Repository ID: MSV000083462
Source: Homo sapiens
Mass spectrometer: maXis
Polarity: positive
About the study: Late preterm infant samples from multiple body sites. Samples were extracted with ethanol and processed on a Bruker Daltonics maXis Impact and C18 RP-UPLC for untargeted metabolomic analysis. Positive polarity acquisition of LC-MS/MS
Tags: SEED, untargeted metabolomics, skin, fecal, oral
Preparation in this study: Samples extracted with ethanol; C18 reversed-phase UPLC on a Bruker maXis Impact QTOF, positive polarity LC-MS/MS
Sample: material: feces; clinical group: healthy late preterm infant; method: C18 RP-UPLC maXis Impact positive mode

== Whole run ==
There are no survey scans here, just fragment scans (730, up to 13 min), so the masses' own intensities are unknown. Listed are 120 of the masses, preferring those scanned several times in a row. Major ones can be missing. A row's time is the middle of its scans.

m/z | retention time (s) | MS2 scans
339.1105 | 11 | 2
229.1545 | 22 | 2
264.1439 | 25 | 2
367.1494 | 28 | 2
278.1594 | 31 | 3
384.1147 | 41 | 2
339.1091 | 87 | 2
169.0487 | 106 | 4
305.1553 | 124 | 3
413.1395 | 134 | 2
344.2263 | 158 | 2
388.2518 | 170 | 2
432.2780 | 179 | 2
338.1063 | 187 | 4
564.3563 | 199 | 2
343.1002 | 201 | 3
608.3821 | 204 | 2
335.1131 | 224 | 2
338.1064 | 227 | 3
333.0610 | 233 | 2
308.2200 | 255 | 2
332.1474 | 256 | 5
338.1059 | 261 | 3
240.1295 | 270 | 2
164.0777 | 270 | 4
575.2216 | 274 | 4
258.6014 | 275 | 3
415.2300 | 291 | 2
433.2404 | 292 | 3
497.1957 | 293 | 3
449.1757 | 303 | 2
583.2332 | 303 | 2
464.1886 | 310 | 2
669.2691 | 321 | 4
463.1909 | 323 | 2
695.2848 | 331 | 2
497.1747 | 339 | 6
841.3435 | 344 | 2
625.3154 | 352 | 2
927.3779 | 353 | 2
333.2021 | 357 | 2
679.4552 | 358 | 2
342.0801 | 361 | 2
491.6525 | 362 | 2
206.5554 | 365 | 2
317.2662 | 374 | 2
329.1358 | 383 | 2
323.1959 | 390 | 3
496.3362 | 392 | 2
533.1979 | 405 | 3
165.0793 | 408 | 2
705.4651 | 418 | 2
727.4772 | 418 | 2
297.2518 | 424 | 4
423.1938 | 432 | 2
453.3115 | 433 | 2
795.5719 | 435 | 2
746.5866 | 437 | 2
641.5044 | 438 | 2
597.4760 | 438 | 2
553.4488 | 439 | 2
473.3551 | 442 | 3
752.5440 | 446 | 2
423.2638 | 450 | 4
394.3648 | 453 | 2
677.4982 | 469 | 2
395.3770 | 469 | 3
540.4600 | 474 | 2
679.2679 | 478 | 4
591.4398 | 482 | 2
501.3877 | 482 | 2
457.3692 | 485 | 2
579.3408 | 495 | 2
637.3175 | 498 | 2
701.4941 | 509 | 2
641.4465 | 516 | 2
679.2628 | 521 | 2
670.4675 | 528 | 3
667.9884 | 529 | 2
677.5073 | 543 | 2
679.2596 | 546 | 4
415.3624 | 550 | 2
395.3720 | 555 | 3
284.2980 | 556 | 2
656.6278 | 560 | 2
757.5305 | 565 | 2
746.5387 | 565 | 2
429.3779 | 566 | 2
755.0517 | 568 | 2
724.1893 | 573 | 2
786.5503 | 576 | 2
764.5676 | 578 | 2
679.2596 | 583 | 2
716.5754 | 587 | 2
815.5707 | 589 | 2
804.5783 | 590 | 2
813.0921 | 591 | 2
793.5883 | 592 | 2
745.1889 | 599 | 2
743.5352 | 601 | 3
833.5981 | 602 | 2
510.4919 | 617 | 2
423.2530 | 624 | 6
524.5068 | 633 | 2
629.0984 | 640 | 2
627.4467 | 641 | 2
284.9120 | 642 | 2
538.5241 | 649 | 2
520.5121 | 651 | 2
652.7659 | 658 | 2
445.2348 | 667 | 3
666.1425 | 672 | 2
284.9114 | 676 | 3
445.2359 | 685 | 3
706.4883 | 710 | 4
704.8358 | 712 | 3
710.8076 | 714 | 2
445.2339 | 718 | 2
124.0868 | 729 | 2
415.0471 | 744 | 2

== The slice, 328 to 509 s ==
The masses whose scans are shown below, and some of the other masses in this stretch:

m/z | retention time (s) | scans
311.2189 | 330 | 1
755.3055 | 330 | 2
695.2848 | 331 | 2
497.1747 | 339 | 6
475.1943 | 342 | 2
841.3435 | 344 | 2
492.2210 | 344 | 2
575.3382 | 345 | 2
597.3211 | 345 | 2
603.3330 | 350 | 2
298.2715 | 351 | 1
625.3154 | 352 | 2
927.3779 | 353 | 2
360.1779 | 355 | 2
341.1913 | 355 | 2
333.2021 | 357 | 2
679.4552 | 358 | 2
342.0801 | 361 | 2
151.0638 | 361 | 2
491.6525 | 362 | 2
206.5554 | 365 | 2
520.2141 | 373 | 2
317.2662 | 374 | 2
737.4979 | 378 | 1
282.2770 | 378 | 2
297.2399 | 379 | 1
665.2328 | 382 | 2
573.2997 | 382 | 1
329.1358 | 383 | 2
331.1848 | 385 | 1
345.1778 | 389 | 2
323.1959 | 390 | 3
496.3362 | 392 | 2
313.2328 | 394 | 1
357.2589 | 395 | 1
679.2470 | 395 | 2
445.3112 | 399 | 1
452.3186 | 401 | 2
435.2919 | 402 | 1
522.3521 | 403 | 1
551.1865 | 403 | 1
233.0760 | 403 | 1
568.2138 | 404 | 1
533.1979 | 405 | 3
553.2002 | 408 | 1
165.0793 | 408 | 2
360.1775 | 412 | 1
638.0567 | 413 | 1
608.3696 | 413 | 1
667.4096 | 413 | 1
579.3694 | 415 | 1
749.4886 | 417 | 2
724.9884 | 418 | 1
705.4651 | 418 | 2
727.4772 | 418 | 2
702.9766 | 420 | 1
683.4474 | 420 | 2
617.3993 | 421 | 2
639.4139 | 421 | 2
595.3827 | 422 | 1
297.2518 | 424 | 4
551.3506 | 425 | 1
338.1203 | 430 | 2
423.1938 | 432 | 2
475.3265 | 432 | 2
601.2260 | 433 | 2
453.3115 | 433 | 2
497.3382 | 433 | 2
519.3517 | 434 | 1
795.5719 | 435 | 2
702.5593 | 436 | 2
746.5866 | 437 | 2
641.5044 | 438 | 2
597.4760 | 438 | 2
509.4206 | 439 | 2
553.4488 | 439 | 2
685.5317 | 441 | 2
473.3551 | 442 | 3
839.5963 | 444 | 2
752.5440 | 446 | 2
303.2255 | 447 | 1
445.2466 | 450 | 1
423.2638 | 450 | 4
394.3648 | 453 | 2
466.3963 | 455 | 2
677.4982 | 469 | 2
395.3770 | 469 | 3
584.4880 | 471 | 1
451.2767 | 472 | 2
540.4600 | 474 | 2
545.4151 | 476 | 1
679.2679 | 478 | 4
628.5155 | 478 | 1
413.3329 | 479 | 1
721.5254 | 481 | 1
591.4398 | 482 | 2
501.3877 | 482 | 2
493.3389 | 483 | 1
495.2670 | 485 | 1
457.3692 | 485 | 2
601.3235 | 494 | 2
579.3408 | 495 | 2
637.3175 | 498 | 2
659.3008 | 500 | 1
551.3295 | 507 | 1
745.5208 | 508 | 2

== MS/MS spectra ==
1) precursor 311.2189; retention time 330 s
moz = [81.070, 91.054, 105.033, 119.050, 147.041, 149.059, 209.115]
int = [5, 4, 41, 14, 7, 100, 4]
Composition C18H31O4+; not identified further. (p = 0.99).
Fragment ions:
  209.115: C12H17O3+
  149.059: C9H9O2+
  119.050: C8H7O+
  105.033: C7H5O+
  91.054: C7H7+
  81.070: C6H9+

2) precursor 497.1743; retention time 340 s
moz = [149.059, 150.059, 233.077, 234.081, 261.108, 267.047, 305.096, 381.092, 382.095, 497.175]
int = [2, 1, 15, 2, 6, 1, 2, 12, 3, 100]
C25H30NaO9+; most likely C25H30O9 as [M+Na]+. No structure assigned. (p = 0.90). Likely class: Benzene and substituted derivatives.
Fragment ions:
  497.175: C25H30NaO9+ precursor
  381.092: C19H18NaO7+
  305.096: C14H18NaO6+
  261.108: C13H18NaO4+
  233.077: C11H14NaO4+
  149.059: C9H9O2+

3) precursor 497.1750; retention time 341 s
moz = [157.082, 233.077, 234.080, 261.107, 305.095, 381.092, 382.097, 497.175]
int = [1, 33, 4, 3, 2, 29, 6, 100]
C25H30NaO9+; most likely C25H30O9 as [M+Na]+. No structure assigned. (p = 0.92). Likely class: Benzene and substituted derivatives.
Fragment ions:
  497.175: C25H30NaO9+ precursor
  381.092: C19H18NaO7+
  305.095: C14H18NaO6+
  261.107: C13H18NaO4+
  233.077: C11H14NaO4+
  157.082: C6H14NaO3+

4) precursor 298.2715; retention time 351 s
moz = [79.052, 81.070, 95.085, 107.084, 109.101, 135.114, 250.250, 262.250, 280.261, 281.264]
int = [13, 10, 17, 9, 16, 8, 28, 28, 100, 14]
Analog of SPB 17:1;O2; mass difference +12.0000, +C. That gives C18H35NO2 ([M+H]+). The scaffold is a hypothesis.
Fragment ions:
  280.261: C18H34NO+ (H2O lost)
  262.250: C18H32N+ (2 H2O lost)
  250.250: C17H32N+ (CH4O2 lost)
  109.101: C8H13+
  107.084: C8H11+
  95.085: C7H11+
  81.070: C6H9+
  79.052: C6H7+

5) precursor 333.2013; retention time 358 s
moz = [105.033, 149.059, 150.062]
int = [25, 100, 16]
Composition C18H30NaO4+; not identified further. Another ion of the same compound would help confirm this. (p = 0.95).
Fragment ions:
  149.059: C9H9O2+
  105.033: C7H5O+

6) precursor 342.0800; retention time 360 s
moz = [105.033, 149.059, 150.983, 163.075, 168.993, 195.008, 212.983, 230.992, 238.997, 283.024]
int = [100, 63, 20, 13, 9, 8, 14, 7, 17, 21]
Likely calcium adduct ion: CaC17H19N2OCl+. (p = 0.55)

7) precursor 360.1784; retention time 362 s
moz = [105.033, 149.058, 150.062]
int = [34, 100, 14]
Composition C20H26NO5+; not identified further. A better scan would help confirm this. (p = 0.95).
Fragment ions:
  149.058: C9H9O2+
  105.033: C7H5O+

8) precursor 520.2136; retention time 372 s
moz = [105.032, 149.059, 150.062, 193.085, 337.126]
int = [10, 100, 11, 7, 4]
C26H34NO10+; most likely C26H30O10 as [M+NH4]+. No structure assigned. (p = 0.91). Likely class: Benzene and substituted derivatives. A better scan would help confirm this.
Possible structures for C26H30O10 [M+NH4]+ (probability):
  O=C(CCC(=O)OCCOCCOC(=O)c1ccccc1)OCCOCCOC(=O)c1ccccc1 (in silico) 0.21
  other 0.79
Fragment ions:
  337.126: C17H21O7+
  193.085: C11H13O3+
  149.059: C9H9O2+
  105.032: C7H5O+

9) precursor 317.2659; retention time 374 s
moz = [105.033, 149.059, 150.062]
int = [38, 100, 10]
C18H37O4+; most likely C18H36O4 as [M+H]+. No structure assigned.

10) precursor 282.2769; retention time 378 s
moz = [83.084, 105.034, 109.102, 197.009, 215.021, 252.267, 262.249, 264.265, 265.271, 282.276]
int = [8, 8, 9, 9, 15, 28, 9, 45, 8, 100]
Composition C18H36NO+; not identified further. (p = 1.00).
Fragment ions:
  282.276: C18H36NO+ precursor
  264.265: C18H34N+ (H2O lost)
  252.267: C17H34N+ (CH2O lost)
  109.102: C8H13+
  83.084: C6H11+

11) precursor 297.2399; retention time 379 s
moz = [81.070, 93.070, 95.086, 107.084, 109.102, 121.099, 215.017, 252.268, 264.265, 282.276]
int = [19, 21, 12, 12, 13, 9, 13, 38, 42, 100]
Ion formula probably C18H33O3+. A better scan would help confirm this. Some main peaks are unassigned, so the spectrum may be mixed.

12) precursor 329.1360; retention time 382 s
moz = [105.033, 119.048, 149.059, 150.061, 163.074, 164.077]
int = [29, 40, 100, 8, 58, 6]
[M+H]+ of C19H20O5; best candidate, uncertain: 2-(2-benzoyloxyethoxy)ethyl 4-methylbenzoate, Cc1ccc(C(=O)OCCOCCOC(=O)c2ccccc2)cc1. (p = 0.62). Likely class: Benzene and substituted derivatives.
Possible structures for C19H20O5 [M+H]+ (probability):
  2-(2-benzoyloxyethoxy)ethyl 4-methylbenzoate, Cc1ccc(C(=O)OCCOCCOC(=O)c2ccccc2)cc1 0.62
  other 0.38
Fragment ions:
  163.074: C10H11O2+
  149.059: C9H9O2+
  119.048: C8H7O+
  105.033: C7H5O+

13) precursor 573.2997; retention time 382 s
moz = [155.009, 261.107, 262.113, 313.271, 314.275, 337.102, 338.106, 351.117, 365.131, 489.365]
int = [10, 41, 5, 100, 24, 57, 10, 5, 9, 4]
Tentatively the lipid LPI 16:0 (C25H49O12P, [M+H]+). A better scan would help confirm this. (p = 0.56).
Fragment ions:
  313.271: C19H37O3+
  261.107: C8H22O7P+
  155.009: C3H8O5P+

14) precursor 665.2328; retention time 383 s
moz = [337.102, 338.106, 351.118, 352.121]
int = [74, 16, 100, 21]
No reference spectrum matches. Candidate ion formulas, none certain: C39H37O10+, score 0.16.

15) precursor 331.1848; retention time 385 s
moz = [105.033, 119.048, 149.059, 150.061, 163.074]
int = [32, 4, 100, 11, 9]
[M+Na]+ of C18H28O4; best candidate, uncertain: 2-(2-heptoxyethoxy)ethyl benzoate, CCCCCCCOCCOCCOC(=O)c1ccccc1. (p = 0.58).
Possible structures for C18H28O4 [M+Na]+ (probability):
  2-(2-heptoxyethoxy)ethyl benzoate, CCCCCCCOCCOCCOC(=O)c1ccccc1 0.58
  other 0.42
Fragment ions:
  149.059: C9H9O2+
  119.048: C8H7O+
  105.033: C7H5O+

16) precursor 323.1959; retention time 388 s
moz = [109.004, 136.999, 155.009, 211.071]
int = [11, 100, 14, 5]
Likely butyl 3-dibutoxyphosphorylpropanoate, CCCCOC(=O)CCP(=O)(OCCCC)OCCCC (C15H31O5P, [M+H]+). (p = 0.72). Likely class: Organic phosphonic acids and derivatives.
Possible structures for C15H31O5P [M+H]+ (probability):
  butyl 3-dibutoxyphosphorylpropanoate, CCCCOC(=O)CCP(=O)(OCCCC)OCCCC 0.72
  other 0.28
Fragment ions:
  211.071: C7H16O5P+
  155.009: C3H8O5P+
  136.999: C3H6O4P+
  109.004: C2H6O3P+

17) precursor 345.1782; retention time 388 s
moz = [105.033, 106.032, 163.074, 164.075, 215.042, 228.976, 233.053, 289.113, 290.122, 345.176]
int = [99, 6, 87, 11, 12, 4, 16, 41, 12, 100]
Comes out with scan 16, and together they fit one molecule, C15H31O5P, as [M+H]+ there and [M+Na]+ here. The ion is then C15H31NaO5P+.
Possible structures for C15H31O5P [M+Na]+ (probability):
  butyl 3-dibutoxyphosphorylpropanoate, CCCCOC(=O)CCP(=O)(OCCCC)OCCCC 0.33
  butyl 2-dibutoxyphosphorylpropanoate, CCCCOC(=O)C(C)P(=O)(OCCCC)OCCCC 0.05
  other 0.62
Fragment ions:
  345.176: C15H31NaO5P+ precursor
  289.113: C11H23NaO5P+ (C4H8 lost)
  233.053: C7H15NaO5P+
  215.042: C7H13NaO4P+
  163.074: C10H11O2+
  105.033: C7H5O+

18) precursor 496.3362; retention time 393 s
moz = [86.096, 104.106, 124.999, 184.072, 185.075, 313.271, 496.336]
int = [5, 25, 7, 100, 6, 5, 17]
LPC 16:0, C24H50NO7P, [M+H]+; lysophosphatidylcholine by its class-specific fragments. The spectrum gives chain length, not branching or attachment site.
Fragment ions:
  496.336: C24H51NO7P+ precursor
  313.271: C19H37O3+
  184.072: C5H15NO4P+
  124.999: C2H6O4P+
  104.106: C5H14NO+
  86.096: C5H12N+

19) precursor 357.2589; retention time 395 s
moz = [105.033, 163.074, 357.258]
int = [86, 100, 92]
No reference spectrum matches. Candidate ion formulas, none certain: C20H37O5+, score 0.28; C18H38NaO5+, score 0.09.

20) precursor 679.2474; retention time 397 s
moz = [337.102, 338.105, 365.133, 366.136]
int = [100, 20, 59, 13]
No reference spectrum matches. Candidate ion formulas, none certain: C40H39O10+, score 0.18.

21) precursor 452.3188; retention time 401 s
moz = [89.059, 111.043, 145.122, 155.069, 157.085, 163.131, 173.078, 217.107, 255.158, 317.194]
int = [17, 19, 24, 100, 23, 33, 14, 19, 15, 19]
[M+NH4]+ of C22H42O8; best candidate, uncertain: Bis[2-(2-butoxyethoxy)ethyl] hexandioate, CCCCOCCOCCOC(=O)CCCCC(=O)OCCOCCOCCCC. (p = 0.67).
Possible structures for C22H42O8 [M+NH4]+ (probability):
  Bis[2-(2-butoxyethoxy)ethyl] hexandioate, CCCCOCCOCCOC(=O)CCCCC(=O)OCCOCCOCCCC 0.67
  bis[2-[2-(2-methylpropoxy)ethoxy]ethyl] hexanedioate, CC(C)COCCOCCOC(=O)CCCCC(=O)OCCOCCOCC(C)C 0.05
  other 0.28
Fragment ions:
  217.107: C10H17O5+
  163.131: C8H19O3+
  157.085: C8H13O3+
  155.069: C8H11O3+
  145.122: C8H17O2+
  111.043: C6H7O2+
  89.059: C4H9O2+

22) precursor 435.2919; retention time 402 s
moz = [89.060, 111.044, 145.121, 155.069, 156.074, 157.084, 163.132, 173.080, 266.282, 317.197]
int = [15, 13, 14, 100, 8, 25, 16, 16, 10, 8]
Comes out with scan 21, and the two masses fit one molecule, C22H42O8, as [M+NH4]+ there and [M+H]+ here. Level 3: C22H42O8 | [M+H]+ | Bis[2-(2-butoxyethoxy)ethyl] hexandioate or isomer | CCCCOCCOCCOC(=O)CCCCC(=O)OCCOCCOCCCC.
Fragment ions:
  317.197: C16H29O6+
  173.080: C8H13O4+
  163.132: C8H19O3+
  157.084: C8H13O3+
  155.069: C8H11O3+
  145.121: C8H17O2+
  111.044: C6H7O2+
  89.060: C4H9O2+

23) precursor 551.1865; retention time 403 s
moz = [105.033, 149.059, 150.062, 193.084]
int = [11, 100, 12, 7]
Ion formula probably C30H31O10+. A better scan would help confirm this. (p = 0.81).
Fragment ions:
  193.084: C11H13O3+
  149.059: C9H9O2+
  105.033: C7H5O+

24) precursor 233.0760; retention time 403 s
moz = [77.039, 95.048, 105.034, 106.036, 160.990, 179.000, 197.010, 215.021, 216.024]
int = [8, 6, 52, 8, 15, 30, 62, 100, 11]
Composition C11H14NaO4+; not identified further. Another ion of the same compound would help confirm this. Some main peaks are unassigned, so the spectrum may be mixed.

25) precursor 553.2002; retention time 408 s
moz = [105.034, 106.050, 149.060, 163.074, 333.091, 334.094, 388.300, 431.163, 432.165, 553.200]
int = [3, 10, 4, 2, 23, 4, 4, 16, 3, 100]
C28H34NaO10+; most likely C28H34O10 as [M+Na]+. No structure assigned. (p = 0.73).
Possible structures for C28H34O10 [M+Na]+ (probability):
  bis[2-(2-benzoyloxyethoxy)ethyl] hexanedioate, O=C(CCCCC(=O)OCCOCCOC(=O)c1ccccc1)OCCOCCOC(=O)c1ccccc1 0.07
  O=C(CCC(=O)OCCOCCOC(=O)c1ccccc1)OCCCOCCCOC(=O)c1ccccc1 (in silico) 0.04
  other 0.89
Fragment ions:
  553.200: C28H34NaO10+ precursor
  431.163: C21H28NaO8+
  333.091: C15H18NaO7+
  149.060: C9H9O2+
  105.034: C7H5O+

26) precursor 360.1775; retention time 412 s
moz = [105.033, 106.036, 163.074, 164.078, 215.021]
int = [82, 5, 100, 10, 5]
[M+NH4]+ of C20H22O5; best candidate, uncertain: Di(propylene glycol) dibenzoate, CC(COCC(C)OC(=O)c1ccccc1)OC(=O)c1ccccc1. (p = 0.63). Likely class: Benzene and substituted derivatives.
Possible structures for C20H22O5 [M+NH4]+ (probability):
  Di(propylene glycol) dibenzoate, CC(COCC(C)OC(=O)c1ccccc1)OC(=O)c1ccccc1 0.63
  2-(2-benzoyloxypropoxy)propyl benzoate, CC(COC(=O)c1ccccc1)OCC(C)OC(=O)c1ccccc1 0.14
  2-(1-benzoyloxypropan-2-yloxy)propyl benzoate, CC(COC(=O)c1ccccc1)OC(C)COC(=O)c1ccccc1 0.06
  3-(3-benzoyloxypropoxy)propyl benzoate, O=C(OCCCOCCCOC(=O)c1ccccc1)c1ccccc1 0.04
  other 0.13
Fragment ions:
  163.074: C10H11O2+
  105.033: C7H5O+

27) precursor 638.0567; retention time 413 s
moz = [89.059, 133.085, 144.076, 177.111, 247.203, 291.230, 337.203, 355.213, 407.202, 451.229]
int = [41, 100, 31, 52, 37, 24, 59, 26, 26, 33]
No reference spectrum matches. No formula scored well. By mass alone: 89.059 C4H9O2+. Commonly read as 89.059 (polyethylene glycol unit), though other structures fit.

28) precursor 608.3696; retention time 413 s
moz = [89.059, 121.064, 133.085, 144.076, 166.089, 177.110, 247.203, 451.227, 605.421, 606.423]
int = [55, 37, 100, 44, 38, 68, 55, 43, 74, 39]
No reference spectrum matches. No formula scored well. By mass alone: 89.059 C4H9O2+. Commonly read as 89.059 (polyethylene glycol unit), though other structures fit.

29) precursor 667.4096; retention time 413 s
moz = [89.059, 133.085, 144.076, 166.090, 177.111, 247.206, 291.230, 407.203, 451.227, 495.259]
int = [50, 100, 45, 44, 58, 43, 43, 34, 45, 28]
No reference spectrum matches. No formula scored well. By mass alone: 89.059 C4H9O2+. Commonly read as 89.059 (polyethylene glycol unit), though other structures fit.

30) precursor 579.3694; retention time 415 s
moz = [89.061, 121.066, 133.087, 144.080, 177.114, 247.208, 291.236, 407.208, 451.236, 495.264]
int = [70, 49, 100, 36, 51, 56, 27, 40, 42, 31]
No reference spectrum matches. No formula scored well. By mass alone: 89.061 C4H9O2+. Commonly read as 89.061 (polyethylene glycol unit), though other structures fit.

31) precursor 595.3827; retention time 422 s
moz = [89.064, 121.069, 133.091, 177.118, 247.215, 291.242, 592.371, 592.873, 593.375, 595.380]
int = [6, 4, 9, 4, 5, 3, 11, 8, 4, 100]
Ion formula probably C31H56NaO9+. A better scan would help confirm this.

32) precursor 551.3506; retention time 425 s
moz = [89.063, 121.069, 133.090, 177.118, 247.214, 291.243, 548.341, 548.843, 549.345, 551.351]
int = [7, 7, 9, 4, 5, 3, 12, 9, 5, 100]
Ion formula probably C29H52NaO8+. Another ion of the same compound would help confirm this.

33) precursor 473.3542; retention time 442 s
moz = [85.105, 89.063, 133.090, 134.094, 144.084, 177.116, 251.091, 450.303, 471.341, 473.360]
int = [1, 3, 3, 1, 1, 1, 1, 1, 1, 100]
Ion formula probably C30H49O4+. A better scan would help confirm this.

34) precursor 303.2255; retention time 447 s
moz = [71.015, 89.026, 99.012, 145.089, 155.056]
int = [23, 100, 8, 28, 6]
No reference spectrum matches. Candidate ion formulas, none certain: C15H31N2O4+, score 0.11.

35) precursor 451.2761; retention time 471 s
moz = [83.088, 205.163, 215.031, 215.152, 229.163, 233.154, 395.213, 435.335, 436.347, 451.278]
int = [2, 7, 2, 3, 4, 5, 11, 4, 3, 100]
Ion formula probably C27H40NaO4+. Another ion of the same compound would help confirm this.

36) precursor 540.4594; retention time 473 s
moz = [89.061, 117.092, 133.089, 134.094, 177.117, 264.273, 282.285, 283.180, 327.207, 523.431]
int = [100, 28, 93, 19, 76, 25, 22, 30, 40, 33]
Ion formula probably C32H62NO5+. A better scan would help confirm this. Some main peaks are unassigned, so the spectrum may be mixed.

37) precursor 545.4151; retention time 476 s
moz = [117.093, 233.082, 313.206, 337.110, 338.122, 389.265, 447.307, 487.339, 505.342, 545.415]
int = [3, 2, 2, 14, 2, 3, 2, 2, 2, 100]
Ion formula probably C32H58NaO5+. Another ion of the same compound would help confirm this.

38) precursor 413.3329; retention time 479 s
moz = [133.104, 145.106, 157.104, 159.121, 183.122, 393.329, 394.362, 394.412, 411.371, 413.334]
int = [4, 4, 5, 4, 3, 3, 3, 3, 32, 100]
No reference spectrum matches. No formula scored well.

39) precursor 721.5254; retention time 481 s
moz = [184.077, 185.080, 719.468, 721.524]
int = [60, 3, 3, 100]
Ion formula probably C40H74NaO9+. Another ion of the same compound would help confirm this.

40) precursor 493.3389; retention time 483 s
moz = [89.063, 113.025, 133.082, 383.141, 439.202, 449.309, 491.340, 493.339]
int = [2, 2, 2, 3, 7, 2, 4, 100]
Ion formula probably C29H46N2NaO3+. Another ion of the same compound would help confirm this.

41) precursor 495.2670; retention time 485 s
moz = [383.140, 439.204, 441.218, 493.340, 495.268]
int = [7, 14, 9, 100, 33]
Ion formula probably C30H40O4P+. A better scan would help confirm this. Some main peaks are unassigned, so the spectrum may be mixed.

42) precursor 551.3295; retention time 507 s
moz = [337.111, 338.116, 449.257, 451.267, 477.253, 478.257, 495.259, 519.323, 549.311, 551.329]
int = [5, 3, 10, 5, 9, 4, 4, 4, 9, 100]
C33H44FN2O4+; most likely C33H43FN2O4 as [M+H]+. No structure assigned. A better scan would help confirm this. (p = 0.70).
Possible structures for C33H43FN2O4 [M+H]+ (probability):
  Cc1nc2c(cc(C3CCC(C)(C)CC3)n2C)c(-c2cc(F)c3c(c2C)CCCO3)c1C(OC(C)(C)C)C(=O)O 0.27
  other 0.73
Fragment ions:
  551.329: C33H44FN2O4+ precursor
  519.323: C32H43N2O4+ (CHF lost)
  495.259: C29H36FN2O4+ (C4H8 lost)
  477.253: C29H34FN2O3+ (C4H10O lost)
  338.116: C20H17FNO3+

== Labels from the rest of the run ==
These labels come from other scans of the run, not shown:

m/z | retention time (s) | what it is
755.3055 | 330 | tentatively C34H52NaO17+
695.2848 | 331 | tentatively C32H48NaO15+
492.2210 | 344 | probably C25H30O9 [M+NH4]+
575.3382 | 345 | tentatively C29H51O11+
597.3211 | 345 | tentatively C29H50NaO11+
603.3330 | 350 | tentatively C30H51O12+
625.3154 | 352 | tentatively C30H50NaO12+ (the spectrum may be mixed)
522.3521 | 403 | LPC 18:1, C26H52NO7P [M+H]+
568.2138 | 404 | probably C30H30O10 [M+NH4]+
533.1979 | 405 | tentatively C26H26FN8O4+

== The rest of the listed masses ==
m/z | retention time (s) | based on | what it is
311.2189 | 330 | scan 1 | C18H31O4+
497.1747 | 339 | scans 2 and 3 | probably C25H30O9 [M+Na]+
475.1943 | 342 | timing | probably [M+H]+ of the molecule that gives 497.1747 (C25H30O9)
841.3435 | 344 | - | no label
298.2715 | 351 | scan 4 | probably C18H35NO2 [M+H]+
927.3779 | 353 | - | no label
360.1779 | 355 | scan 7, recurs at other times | probably C20H26NO5+ (perhaps background, or a peak's tail)
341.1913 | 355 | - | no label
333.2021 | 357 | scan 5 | probably C18H30NaO4+
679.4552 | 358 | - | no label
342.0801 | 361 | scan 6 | probably a calcium adduct ion
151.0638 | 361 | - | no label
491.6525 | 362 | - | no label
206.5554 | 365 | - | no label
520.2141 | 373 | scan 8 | probably C26H30O10 [M+NH4]+
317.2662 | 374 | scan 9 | probably C18H36O4 [M+H]+
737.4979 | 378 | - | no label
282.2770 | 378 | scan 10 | C18H36NO+
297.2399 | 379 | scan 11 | tentatively C18H33O3+ (the spectrum may be mixed)
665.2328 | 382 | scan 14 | no label
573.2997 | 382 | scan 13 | tentatively LPI 16:0, C25H49O12P [M+H]+
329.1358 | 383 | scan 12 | tentatively 2-(2-benzoyloxyethoxy)ethyl 4-methylbenzoate, C19H20O5 [M+H]+, usually a lab contaminant
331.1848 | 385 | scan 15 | tentatively 2-(2-heptoxyethoxy)ethyl benzoate, C18H28O4 [M+Na]+, usually a lab contaminant
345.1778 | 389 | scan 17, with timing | probably [M+Na]+ of the molecule that gives 323.1959 (likely butyl 3-dibutoxyphosphorylpropanoate), usually a lab contaminant
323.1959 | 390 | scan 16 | likely butyl 3-dibutoxyphosphorylpropanoate, C15H31O5P [M+H]+, usually a lab contaminant
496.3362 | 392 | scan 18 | LPC 16:0, C24H50NO7P [M+H]+
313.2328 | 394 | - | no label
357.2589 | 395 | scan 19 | no label
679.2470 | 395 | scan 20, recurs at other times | no label (perhaps background, or a peak's tail)
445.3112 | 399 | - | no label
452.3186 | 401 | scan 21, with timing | probably [M+NH4]+ of the molecule that gives 435.2919 (tentatively Bis[2-(2-butoxyethoxy)ethyl] hexandioate or an isomer), usually a lab contaminant
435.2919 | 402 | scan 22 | tentatively Bis[2-(2-butoxyethoxy)ethyl] hexandioate or an isomer, C22H42O8 [M+H]+, usually a lab contaminant
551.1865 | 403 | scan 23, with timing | probably [M+H]+ of the molecule that gives 568.2138 (C30H30O10)
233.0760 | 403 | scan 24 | probably C11H14NaO4+ (the spectrum may be mixed)
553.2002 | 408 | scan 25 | probably C28H34O10 [M+Na]+
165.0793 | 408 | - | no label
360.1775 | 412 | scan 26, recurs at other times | tentatively Di(propylene glycol) dibenzoate, C20H22O5 [M+NH4]+, usually a lab contaminant (perhaps background, or a peak's tail)
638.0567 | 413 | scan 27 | no label
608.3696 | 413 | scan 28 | no label
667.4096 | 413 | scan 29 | no label
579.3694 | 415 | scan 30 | no label
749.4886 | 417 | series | probably a PEG-type polymer or detergent, in a series 44.026 Da apart in neutral mass
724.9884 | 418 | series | probably a PEG-type polymer or detergent, in a series 44.026 Da apart in neutral mass
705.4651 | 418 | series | probably a PEG-type polymer or detergent, in a series 44.026 Da apart in neutral mass
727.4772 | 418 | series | probably a PEG-type polymer or detergent, in a series 44.026 Da apart in neutral mass
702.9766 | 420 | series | probably a PEG-type polymer or detergent, in a series 44.026 Da apart in neutral mass
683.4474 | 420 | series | probably a PEG-type polymer or detergent, in a series 44.026 Da apart in neutral mass
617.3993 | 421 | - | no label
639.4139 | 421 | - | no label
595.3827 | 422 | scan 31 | tentatively C31H56NaO9+
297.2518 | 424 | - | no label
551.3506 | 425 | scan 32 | tentatively C29H52NaO8+
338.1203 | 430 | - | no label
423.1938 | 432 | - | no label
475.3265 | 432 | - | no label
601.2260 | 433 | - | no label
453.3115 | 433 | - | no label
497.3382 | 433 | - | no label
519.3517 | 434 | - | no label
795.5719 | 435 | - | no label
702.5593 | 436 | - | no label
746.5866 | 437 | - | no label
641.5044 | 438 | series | probably a PEG-type polymer or detergent, in a series 44.026 Da apart in neutral mass
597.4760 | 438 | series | probably a PEG-type polymer or detergent, in a series 44.026 Da apart in neutral mass
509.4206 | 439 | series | probably a PEG-type polymer or detergent, in a series 44.026 Da apart in neutral mass
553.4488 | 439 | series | probably a PEG-type polymer or detergent, in a series 44.026 Da apart in neutral mass
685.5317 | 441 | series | probably a PEG-type polymer or detergent, in a series 44.026 Da apart in neutral mass
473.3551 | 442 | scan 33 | tentatively C30H49O4+
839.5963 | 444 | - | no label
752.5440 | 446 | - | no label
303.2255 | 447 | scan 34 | no label
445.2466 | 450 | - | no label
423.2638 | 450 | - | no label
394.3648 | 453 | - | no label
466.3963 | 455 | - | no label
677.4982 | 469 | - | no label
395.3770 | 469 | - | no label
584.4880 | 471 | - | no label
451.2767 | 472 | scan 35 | tentatively C27H40NaO4+
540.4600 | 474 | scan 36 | tentatively C32H62NO5+ (the spectrum may be mixed)
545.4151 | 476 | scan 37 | tentatively C32H58NaO5+
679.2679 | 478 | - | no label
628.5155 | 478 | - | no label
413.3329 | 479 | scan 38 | no label
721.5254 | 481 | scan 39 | tentatively C40H74NaO9+
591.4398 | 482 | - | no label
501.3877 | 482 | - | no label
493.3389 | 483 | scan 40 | tentatively C29H46N2NaO3+
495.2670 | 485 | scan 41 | tentatively C30H40O4P+ (the spectrum may be mixed)
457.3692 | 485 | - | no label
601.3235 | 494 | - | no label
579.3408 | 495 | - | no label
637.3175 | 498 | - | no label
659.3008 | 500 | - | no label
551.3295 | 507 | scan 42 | probably C33H43FN2O4 [M+H]+
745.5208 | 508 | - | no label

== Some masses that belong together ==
- At 339 s, 2 masses probably come from one molecule, C25H30O9: 497.1747 [M+Na]+ and 475.1943 [M+H]+.
- At 390 s, 2 masses probably come from one molecule, likely butyl 3-dibutoxyphosphorylpropanoate (C15H31O5P), usually a lab contaminant: 323.1959 [M+H]+ and 345.1778 [M+Na]+.
- At 402 s, 2 masses probably come from one molecule, tentatively Bis[2-(2-butoxyethoxy)ethyl] hexandioate or an isomer (C22H42O8), usually a lab contaminant: 435.2919 [M+H]+ and 452.3186 [M+NH4]+.
- At 404 s, 2 masses probably come from one molecule, C30H30O10: 568.2138 [M+NH4]+ and 551.1865 [M+H]+.